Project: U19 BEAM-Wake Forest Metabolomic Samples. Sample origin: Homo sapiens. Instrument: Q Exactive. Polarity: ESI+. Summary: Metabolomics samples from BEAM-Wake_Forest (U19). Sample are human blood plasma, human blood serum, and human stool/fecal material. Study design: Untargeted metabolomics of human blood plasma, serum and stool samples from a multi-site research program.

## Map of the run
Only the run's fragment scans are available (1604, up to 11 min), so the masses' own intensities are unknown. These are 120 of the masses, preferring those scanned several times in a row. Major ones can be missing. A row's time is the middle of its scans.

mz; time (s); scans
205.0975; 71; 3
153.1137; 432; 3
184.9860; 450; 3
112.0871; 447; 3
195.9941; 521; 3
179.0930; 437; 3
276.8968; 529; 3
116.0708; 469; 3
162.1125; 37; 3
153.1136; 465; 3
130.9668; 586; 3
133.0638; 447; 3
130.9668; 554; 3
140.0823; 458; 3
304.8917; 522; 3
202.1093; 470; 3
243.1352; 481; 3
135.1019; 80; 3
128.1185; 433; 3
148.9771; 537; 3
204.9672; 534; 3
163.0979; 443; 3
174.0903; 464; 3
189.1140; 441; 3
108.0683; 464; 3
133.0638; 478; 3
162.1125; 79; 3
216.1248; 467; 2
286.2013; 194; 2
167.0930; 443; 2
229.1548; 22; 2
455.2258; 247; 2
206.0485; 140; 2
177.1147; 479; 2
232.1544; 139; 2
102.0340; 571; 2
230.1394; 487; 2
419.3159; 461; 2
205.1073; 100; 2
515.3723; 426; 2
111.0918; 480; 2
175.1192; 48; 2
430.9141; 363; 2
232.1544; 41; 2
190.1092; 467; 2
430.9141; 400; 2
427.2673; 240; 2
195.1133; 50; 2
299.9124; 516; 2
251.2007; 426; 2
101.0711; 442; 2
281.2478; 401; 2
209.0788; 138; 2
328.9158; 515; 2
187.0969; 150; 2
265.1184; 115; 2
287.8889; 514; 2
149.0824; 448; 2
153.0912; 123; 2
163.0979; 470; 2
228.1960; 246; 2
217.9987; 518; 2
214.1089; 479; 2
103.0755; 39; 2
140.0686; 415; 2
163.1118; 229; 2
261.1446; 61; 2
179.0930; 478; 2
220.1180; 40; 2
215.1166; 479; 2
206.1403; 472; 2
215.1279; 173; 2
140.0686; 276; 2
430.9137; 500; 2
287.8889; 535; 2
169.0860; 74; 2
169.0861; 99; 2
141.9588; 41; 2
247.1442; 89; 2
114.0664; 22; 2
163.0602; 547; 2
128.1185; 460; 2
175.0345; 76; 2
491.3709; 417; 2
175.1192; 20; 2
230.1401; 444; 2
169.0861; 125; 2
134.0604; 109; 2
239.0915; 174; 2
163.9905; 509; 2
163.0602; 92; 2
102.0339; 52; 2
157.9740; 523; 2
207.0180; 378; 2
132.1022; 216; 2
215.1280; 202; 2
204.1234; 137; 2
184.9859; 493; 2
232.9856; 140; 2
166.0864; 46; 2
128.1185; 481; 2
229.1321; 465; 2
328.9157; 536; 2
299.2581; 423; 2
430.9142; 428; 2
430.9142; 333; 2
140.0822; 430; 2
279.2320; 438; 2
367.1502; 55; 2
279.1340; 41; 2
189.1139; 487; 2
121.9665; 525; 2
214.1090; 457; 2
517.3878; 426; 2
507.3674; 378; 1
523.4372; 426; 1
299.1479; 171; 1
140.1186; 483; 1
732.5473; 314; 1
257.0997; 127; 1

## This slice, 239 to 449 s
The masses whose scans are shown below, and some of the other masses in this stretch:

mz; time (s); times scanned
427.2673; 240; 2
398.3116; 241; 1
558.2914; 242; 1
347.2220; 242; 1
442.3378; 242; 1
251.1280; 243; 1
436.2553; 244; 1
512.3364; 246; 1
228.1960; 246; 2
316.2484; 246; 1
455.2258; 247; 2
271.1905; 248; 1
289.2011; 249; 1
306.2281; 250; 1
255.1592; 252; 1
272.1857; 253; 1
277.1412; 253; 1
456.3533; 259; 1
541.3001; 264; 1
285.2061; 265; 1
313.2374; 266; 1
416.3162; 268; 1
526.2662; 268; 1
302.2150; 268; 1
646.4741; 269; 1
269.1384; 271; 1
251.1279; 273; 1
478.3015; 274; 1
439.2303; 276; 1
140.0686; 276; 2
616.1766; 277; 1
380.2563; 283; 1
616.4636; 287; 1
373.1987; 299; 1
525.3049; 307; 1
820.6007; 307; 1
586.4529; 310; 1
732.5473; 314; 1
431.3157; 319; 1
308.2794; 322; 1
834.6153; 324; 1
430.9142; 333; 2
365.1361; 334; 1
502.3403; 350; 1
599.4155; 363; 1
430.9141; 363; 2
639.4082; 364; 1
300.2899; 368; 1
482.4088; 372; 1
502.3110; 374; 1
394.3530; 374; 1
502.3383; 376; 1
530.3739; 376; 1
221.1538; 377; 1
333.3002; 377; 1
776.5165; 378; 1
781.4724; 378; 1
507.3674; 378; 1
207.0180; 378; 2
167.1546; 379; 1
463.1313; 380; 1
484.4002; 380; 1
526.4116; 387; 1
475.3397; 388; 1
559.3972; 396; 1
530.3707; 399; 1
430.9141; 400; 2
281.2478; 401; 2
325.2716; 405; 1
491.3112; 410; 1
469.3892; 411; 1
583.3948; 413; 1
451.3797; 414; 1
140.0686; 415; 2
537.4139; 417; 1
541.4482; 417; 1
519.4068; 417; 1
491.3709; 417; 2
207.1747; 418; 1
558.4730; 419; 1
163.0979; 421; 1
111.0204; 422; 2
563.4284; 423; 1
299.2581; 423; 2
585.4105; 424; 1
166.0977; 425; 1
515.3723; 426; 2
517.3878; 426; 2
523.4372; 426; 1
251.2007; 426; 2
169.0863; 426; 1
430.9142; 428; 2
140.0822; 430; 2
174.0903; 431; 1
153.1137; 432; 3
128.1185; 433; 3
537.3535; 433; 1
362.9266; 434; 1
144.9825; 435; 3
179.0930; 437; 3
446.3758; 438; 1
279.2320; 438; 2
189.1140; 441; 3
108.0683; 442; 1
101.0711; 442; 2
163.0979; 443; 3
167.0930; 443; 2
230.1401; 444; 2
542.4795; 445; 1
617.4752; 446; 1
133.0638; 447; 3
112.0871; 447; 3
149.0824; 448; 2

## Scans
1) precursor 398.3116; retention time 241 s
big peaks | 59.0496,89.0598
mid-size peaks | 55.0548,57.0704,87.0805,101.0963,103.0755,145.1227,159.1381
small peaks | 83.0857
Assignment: Likely formula C19H40O7 ([M+NH4]+, ion C19H44NO7+). Class: Organooxygen compounds.
Candidates for C19H40O7 [M+NH4]+, with the chance of each:
- CCCCOCCOCCOCCOCCOCCOCCOCCC, p=0.11
- none of these, p=0.89

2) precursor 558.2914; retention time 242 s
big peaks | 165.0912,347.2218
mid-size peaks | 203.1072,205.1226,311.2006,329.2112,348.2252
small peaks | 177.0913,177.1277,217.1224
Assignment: Likely formula C27H40O11 ([M+NH4]+, ion C27H44NO11+).

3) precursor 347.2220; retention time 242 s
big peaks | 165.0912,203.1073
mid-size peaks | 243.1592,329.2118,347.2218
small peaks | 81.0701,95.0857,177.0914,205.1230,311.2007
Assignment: Composition C21H31O4+; not identified further.

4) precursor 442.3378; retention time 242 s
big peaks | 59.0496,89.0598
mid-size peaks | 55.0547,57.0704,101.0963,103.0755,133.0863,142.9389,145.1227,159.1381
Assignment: Likely formula C21H44O8 ([M+NH4]+, ion C21H48NO8+). Class: Organooxygen compounds.
Candidates for C21H44O8 [M+NH4]+, with the chance of each:
- CCCCOCCOCCOCCOCCOCCOCCOCCOCCC (in silico), p=0.07
- CCCCOCCOCCOCCOCCOCCOCCOCCOC(C)C, p=0.05
- none of these, p=0.88

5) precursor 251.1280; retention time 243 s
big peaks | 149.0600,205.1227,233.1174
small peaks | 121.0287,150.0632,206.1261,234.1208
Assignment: Likely formula C14H18O4 ([M+H]+, ion C14H19O4+). Class: Organooxygen compounds.
Candidates for C14H18O4 [M+H]+, with the chance of each:
- 5-(4-ethoxyphenyl)-3-methyl-5-oxopentanoic acid, CCOc1ccc(C(=O)CC(C)CC(=O)O)cc1, p=0.22
- 6-(4-ethoxyphenyl)-6-oxohexanoic acid, CCOc1ccc(C(=O)CCCCC(=O)O)cc1, p=0.17
- none of these, p=0.61

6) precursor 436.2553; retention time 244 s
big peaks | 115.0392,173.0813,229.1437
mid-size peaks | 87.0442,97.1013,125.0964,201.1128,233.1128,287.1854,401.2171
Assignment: Likely formula C20H34O9 ([M+NH4]+, ion C20H38NO9+).
Candidates for C20H34O9 [M+NH4]+, with the chance of each:
- O=C(O)CCCCCCCC(=O)OCCCOCCCOC(=O)CCCC(=O)O (in silico), p=0.09
- CC(COCC(C)OC(=O)CCCC(=O)O)OC(=O)CCCCCCCC(=O)O (in silico), p=0.03
- none of these, p=0.88

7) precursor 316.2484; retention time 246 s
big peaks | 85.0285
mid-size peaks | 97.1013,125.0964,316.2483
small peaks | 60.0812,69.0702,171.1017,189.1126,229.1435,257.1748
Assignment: CAR 10:0, C17H33NO4, [M+H]+; acylcarnitine by its class-specific fragments.

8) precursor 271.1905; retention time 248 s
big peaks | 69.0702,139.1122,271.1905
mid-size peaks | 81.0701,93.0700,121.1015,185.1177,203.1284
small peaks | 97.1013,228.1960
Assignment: Composition C15H27O4+; not identified further.

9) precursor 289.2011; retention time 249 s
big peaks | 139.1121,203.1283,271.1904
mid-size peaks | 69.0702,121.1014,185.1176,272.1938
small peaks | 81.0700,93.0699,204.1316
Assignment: Mass differences fit H2O to 271.1904. [M+H]+ of C15H28O5; best candidate, uncertain: neopentyl glycol sebacate, CC(C)(CO)COC(=O)CCCCCCCCC(=O)O.
Candidates for C15H28O5 [M+H]+, with the chance of each:
- neopentyl glycol sebacate, CC(C)(CO)COC(=O)CCCCCCCCC(=O)O, p=0.51
- 10-(5-hydroxypentoxy)-10-oxodecanoic acid, O=C(O)CCCCCCCCC(=O)OCCCCCO, p=0.04
- 10-(4-hydroxypentoxy)-10-oxodecanoic acid, CC(O)CCCOC(=O)CCCCCCCCC(=O)O, p=0.04
- none of these, p=0.41

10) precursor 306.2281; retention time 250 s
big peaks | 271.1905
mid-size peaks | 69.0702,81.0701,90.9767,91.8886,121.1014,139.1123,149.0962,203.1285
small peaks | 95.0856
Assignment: Appears at about the same time as scan 9, and the two masses fit one molecule, C15H28O5, as [M+H]+ there and [M+NH4]+ here. The ion is then C15H32NO5+.
Candidates for C15H28O5 [M+NH4]+, with the chance of each:
- neopentyl glycol sebacate, CC(C)(CO)COC(=O)CCCCCCCCC(=O)O, p=0.44
- none of these, p=0.56

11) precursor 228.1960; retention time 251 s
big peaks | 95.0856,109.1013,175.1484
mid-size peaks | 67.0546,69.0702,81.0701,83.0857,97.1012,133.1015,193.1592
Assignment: Composition C13H26NO2+; not identified further.

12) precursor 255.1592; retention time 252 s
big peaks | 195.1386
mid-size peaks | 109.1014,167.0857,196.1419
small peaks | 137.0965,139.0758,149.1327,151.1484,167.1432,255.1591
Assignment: Composition C14H23O4+; not identified further.

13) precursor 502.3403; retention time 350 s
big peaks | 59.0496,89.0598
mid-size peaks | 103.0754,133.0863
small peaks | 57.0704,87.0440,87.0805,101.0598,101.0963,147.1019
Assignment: By mass alone: 133.0863 C6H13O3+, 103.0754 C5H11O2+, 89.0598 C4H9O2+, 59.0496 C3H7O+, 57.0704 C4H9+. Often a marker: 133.0863 (polyethylene glycol unit), 89.0598 (polyethylene glycol unit); isomers are possible. Formula: undetermined. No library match.

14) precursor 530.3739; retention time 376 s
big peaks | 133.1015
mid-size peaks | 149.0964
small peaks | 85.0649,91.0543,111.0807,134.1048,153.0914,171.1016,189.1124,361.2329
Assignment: By mass alone: 171.1016 C9H15O3+, 153.0914 C9H13O2+, 149.0964 C10H13O+, 133.1015 C10H13+, 85.0649 C5H9O+. Formula: undetermined. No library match.

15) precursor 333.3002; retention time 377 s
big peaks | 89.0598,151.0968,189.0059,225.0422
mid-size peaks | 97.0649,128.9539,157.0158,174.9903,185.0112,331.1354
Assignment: [M+H]+ of C19H40O4; a weak lead is 2-[2-(2-tridecoxyethoxy)ethoxy]ethanol, CCCCCCCCCCCCCOCCOCCOCCO or something close to it.

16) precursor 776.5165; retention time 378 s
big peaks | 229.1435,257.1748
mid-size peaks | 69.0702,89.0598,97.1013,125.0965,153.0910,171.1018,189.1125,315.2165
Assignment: Likely formula C40H70O13 ([M+NH4]+, ion C40H74NO13+).

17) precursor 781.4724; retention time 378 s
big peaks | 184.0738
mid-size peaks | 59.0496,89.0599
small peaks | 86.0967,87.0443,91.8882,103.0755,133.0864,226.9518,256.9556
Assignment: Comes out with scan 16, and together they fit one molecule, C40H70O13, as [M+NH4]+ there and [M+Na]+ here. From this scan alone: By mass alone: 133.0864 C6H13O3+, 103.0755 C5H11O2+, 89.0599 C4H9O2+, 86.0967 C5H12N+, 59.0496 C3H7O+. Often a marker: 89.0599 (polyethylene glycol unit); isomers are possible. Formula: undetermined. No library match.

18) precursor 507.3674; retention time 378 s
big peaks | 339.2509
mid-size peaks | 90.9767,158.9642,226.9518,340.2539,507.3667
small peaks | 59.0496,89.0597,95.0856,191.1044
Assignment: Tentative composition C30H51O6+. Another ion of the same compound would help confirm this.

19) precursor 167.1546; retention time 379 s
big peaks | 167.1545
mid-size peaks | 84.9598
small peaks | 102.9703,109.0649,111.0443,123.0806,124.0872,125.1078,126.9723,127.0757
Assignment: Mass differences fit C3H6 to 125.1078. Tentative composition C10H19N2+. This spectrum alone may not be enough to confirm it.

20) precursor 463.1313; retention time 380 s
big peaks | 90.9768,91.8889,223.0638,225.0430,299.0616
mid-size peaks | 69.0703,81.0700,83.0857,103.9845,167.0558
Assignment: Likely siloxane background ion.

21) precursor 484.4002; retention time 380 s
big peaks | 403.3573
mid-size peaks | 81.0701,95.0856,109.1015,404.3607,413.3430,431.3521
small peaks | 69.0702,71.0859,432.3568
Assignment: Likely formula C28H50O5 ([M+NH4]+, ion C28H54NO5+).

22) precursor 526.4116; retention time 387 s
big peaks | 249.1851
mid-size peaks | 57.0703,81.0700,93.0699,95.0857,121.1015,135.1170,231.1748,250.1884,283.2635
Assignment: By mass alone: 135.1170 C10H15+, 121.1015 C9H13+, 95.0857 C7H11+, 81.0700 C6H9+, 57.0703 C4H9+. Formula candidates: C30H56NO6+ 0.48. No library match.

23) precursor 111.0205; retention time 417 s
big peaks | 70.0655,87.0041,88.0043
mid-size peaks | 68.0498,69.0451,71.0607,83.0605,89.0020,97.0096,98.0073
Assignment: Formula: undetermined. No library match.

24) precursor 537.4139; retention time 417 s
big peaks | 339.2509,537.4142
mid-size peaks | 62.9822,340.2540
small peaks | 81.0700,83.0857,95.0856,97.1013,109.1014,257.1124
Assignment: By mass alone: 109.1014 C8H13+, 97.1013 C7H13+, 95.0856 C7H11+, 83.0857 C6H11+, 81.0700 C6H9+. Formula: undetermined. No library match.

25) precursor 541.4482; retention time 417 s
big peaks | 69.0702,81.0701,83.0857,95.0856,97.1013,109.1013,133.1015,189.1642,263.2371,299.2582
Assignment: Tentative composition C32H61O6+. Another ion of the same compound would help confirm this.

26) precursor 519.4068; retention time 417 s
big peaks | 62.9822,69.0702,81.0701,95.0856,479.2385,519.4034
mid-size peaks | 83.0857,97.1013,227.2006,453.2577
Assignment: Tentative composition C32H55O5+. A better scan would help confirm this.

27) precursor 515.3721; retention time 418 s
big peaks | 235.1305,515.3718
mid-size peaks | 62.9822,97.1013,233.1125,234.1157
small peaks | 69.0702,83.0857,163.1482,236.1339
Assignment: By mass alone: 163.1482 C12H19+, 97.1013 C7H13+, 83.0857 C6H11+, 69.0702 C5H9+. Formula: undetermined. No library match.

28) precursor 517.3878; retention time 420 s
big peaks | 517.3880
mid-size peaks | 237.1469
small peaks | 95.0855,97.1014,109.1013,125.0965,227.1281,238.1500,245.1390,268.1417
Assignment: Composition C32H53O5+; not identified further. A better scan would help confirm this.

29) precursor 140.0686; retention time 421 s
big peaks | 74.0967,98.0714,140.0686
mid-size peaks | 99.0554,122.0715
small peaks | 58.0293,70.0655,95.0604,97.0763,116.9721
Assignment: By mass alone: 99.0554 C4H7N2O+, 98.0714 C4H8N3+, 95.0604 C5H7N2+, 70.0655 C4H8N+, 58.0293 C2H4NO+. Formula: undetermined. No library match.

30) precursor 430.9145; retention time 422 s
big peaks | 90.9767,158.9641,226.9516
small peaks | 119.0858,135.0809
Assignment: Likely salt cluster ion.

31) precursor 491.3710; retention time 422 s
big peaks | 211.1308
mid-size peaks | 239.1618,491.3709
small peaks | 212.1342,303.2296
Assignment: Likely formula C28H52O5 ([M+Na]+, ion C28H52NaO5+). Another ion of the same compound would help confirm this.

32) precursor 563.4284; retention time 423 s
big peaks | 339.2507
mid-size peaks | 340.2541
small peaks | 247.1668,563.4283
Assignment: Tentative composition C32H60NaO6+.

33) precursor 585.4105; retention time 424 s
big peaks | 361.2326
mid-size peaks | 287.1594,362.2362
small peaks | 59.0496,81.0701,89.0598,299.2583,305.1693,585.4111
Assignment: Tentative composition C31H57N2O8+. A better scan would help confirm this.

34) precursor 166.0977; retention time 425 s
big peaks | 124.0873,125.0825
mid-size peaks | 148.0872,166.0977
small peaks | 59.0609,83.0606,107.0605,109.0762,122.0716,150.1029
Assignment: Mass differences fit H2O to 148.0872, C2H2O to 124.0873. Likely formula C8H11N3O ([M+H]+, ion C8H12N3O+).
Candidates for C8H11N3O [M+H]+, with the chance of each:
- N-(2,5-dimethylpyrimidin-4-yl)acetamide, CC(=O)Nc1nc(C)ncc1C (in silico), p=0.09
- CC(=O)Nc1cnc(C)nc1C (in silico), p=0.04
- CC(=O)Nc1nc(C)cnc1C (in silico), p=0.04
- none of these, p=0.83

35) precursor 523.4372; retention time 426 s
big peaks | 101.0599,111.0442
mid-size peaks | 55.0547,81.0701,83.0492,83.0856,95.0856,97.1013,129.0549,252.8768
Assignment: By mass alone: 129.0549 C6H9O3+, 111.0442 C6H7O2+, 101.0599 C5H9O2+, 83.0856 C6H11+, 55.0547 C4H7+. Formula candidates: C32H59O5+ 0.38. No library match.

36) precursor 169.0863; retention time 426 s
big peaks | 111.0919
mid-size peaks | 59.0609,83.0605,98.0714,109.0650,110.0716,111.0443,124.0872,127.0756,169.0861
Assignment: Mass differences fit C2H2O to 127.0756, C2H4O2 to 109.0650. By mass alone: 124.0872 C6H10N3+, 111.0919 C6H11N2+, 111.0443 C6H7O2+, 109.0650 C7H9O+, 59.0609 C2H7N2+. Formula: undetermined. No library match.

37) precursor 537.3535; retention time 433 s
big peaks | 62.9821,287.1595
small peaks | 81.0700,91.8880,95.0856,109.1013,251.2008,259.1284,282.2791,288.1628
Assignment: By mass alone: 109.1013 C8H13+, 95.0856 C7H11+, 81.0700 C6H9+. Formula: undetermined. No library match.

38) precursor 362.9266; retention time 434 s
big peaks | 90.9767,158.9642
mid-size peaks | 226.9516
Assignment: Likely salt cluster ion.

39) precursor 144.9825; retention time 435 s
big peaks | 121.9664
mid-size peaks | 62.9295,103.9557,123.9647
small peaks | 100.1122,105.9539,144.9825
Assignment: Likely inorganic or metal-containing ion.

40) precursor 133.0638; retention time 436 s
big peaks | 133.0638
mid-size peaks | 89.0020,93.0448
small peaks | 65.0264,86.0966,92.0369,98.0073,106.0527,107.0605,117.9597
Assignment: Mass differences fit HCN to 106.0527. By mass alone: 93.0448 C5H5N2+, 86.0966 C5H12N+. Often a marker: 86.0966 (leucine or isoleucine immonium); isomers are possible. Formula: undetermined. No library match.

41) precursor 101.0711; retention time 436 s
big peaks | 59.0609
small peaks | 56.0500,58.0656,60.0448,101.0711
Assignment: Mass differences fit C2H2O to 59.0609. Likely formula C4H8N2O ([M+H]+, ion C4H9N2O+).

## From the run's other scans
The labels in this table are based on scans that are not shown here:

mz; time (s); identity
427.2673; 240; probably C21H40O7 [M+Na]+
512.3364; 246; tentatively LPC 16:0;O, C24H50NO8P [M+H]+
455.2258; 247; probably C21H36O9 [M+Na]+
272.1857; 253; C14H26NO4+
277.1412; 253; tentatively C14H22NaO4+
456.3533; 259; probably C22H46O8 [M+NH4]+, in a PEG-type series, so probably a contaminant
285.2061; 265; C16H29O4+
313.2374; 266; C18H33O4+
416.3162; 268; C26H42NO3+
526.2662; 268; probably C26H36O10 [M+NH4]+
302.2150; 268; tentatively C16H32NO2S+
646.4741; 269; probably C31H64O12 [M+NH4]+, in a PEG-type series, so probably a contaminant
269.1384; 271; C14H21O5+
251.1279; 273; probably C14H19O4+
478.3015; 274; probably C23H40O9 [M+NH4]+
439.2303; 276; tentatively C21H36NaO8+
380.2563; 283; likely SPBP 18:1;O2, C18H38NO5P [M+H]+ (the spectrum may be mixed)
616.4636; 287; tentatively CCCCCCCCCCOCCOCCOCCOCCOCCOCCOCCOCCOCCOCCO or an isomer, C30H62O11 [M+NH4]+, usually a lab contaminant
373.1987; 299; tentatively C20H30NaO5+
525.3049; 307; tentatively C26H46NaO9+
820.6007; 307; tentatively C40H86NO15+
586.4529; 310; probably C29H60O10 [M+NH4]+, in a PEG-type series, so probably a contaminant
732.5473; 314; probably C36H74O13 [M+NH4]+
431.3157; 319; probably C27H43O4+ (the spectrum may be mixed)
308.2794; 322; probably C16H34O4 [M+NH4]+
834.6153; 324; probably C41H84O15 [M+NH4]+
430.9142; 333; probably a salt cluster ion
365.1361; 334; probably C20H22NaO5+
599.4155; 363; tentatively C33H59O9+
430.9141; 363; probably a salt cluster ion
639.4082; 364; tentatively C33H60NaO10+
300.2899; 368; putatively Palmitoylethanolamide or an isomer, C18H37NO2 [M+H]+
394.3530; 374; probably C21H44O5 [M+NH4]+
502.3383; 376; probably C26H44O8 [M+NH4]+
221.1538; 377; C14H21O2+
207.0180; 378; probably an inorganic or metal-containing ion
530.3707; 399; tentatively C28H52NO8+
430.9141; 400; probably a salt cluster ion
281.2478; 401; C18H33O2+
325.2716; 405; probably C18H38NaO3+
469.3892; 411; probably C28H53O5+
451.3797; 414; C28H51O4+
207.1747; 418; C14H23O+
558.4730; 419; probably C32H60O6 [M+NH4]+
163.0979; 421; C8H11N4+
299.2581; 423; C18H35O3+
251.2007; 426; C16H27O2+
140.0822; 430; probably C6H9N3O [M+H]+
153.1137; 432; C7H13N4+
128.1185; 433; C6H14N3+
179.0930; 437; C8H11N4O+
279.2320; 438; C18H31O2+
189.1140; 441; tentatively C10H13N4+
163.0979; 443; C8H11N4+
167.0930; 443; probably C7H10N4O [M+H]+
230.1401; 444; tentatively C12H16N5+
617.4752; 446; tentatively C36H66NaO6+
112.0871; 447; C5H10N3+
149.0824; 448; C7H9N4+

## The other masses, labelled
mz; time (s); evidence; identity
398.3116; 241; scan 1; probably C19H40O7 [M+NH4]+
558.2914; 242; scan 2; probably C27H40O11 [M+NH4]+
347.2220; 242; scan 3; C21H31O4+
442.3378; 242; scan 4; probably C21H44O8 [M+NH4]+
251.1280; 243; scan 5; probably C14H18O4 [M+H]+
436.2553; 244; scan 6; probably C20H34O9 [M+NH4]+
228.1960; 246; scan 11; C13H26NO2+
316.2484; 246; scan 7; CAR 10:0, C17H33NO4 [M+H]+
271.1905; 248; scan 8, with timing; probably [M+H-H2O]+ of the molecule that gives 289.2011 (tentatively neopentyl glycol sebacate), usually a lab contaminant
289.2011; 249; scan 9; tentatively neopentyl glycol sebacate, C15H28O5 [M+H]+, usually a lab contaminant
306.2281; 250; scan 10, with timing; probably [M+NH4]+ of the molecule that gives 289.2011 (tentatively neopentyl glycol sebacate), usually a lab contaminant
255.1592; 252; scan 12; C14H23O4+
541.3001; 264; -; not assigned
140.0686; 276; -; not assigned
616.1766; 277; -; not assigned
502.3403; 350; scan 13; not assigned
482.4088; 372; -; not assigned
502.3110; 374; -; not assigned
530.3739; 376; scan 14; not assigned
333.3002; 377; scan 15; tentatively 2-[2-(2-tridecoxyethoxy)ethoxy]ethanol or an isomer, C19H40O4 [M+H]+, usually a lab contaminant
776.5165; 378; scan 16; probably C40H70O13 [M+NH4]+
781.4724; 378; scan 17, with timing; probably [M+Na]+ of the molecule that gives 776.5165 (C40H70O13)
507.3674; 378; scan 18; tentatively C30H51O6+
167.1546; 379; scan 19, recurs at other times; tentatively C10H19N2+ (perhaps background, or a peak's tail)
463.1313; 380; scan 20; probably a siloxane background ion
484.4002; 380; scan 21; probably C28H50O5 [M+NH4]+
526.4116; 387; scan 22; not assigned
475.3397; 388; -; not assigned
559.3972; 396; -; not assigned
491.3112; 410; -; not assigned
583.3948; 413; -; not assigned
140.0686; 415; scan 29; not assigned
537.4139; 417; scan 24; not assigned
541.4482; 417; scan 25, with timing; probably [M+H]+ of the molecule that gives 558.4730 (C32H60O6)
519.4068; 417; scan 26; tentatively C32H55O5+
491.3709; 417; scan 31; probably C28H52O5 [M+Na]+
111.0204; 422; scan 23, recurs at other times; not assigned (perhaps background, or a peak's tail)
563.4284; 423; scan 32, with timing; probably [M+Na]+ of the molecule that gives 558.4730 (C32H60O6)
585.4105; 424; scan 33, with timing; tentatively C31H57N2O8+, though it may just be [M+2Na-H]+ of the molecule that gives 558.4730 (C32H60O6)
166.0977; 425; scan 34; probably C8H11N3O [M+H]+
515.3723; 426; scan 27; not assigned
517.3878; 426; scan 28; probably C32H53O5+
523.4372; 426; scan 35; not assigned
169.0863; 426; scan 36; not assigned
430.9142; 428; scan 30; probably a salt cluster ion
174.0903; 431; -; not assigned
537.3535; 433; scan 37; not assigned
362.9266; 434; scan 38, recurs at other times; probably a salt cluster ion (perhaps background, or a peak's tail)
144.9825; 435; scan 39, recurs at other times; probably an inorganic or metal-containing ion (perhaps background, or a peak's tail)
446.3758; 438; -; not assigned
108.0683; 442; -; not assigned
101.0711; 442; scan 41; probably C4H8N2O [M+H]+
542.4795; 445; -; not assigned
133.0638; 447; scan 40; not assigned

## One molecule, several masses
- At 249 s, 3 masses probably come from one molecule, tentatively neopentyl glycol sebacate (C15H28O5), usually a lab contaminant: 289.2011 [M+H]+, 306.2281 [M+NH4]+ and 271.1905 [M+H-H2O]+.
- At 378 s, 2 masses probably come from one molecule, C40H70O13: 776.5165 [M+NH4]+ and 781.4724 [M+Na]+.
- At 419 s, 3 masses probably come from one molecule, C32H60O6: 558.4730 [M+NH4]+, 541.4482 [M+H]+ and 563.4284 [M+Na]+.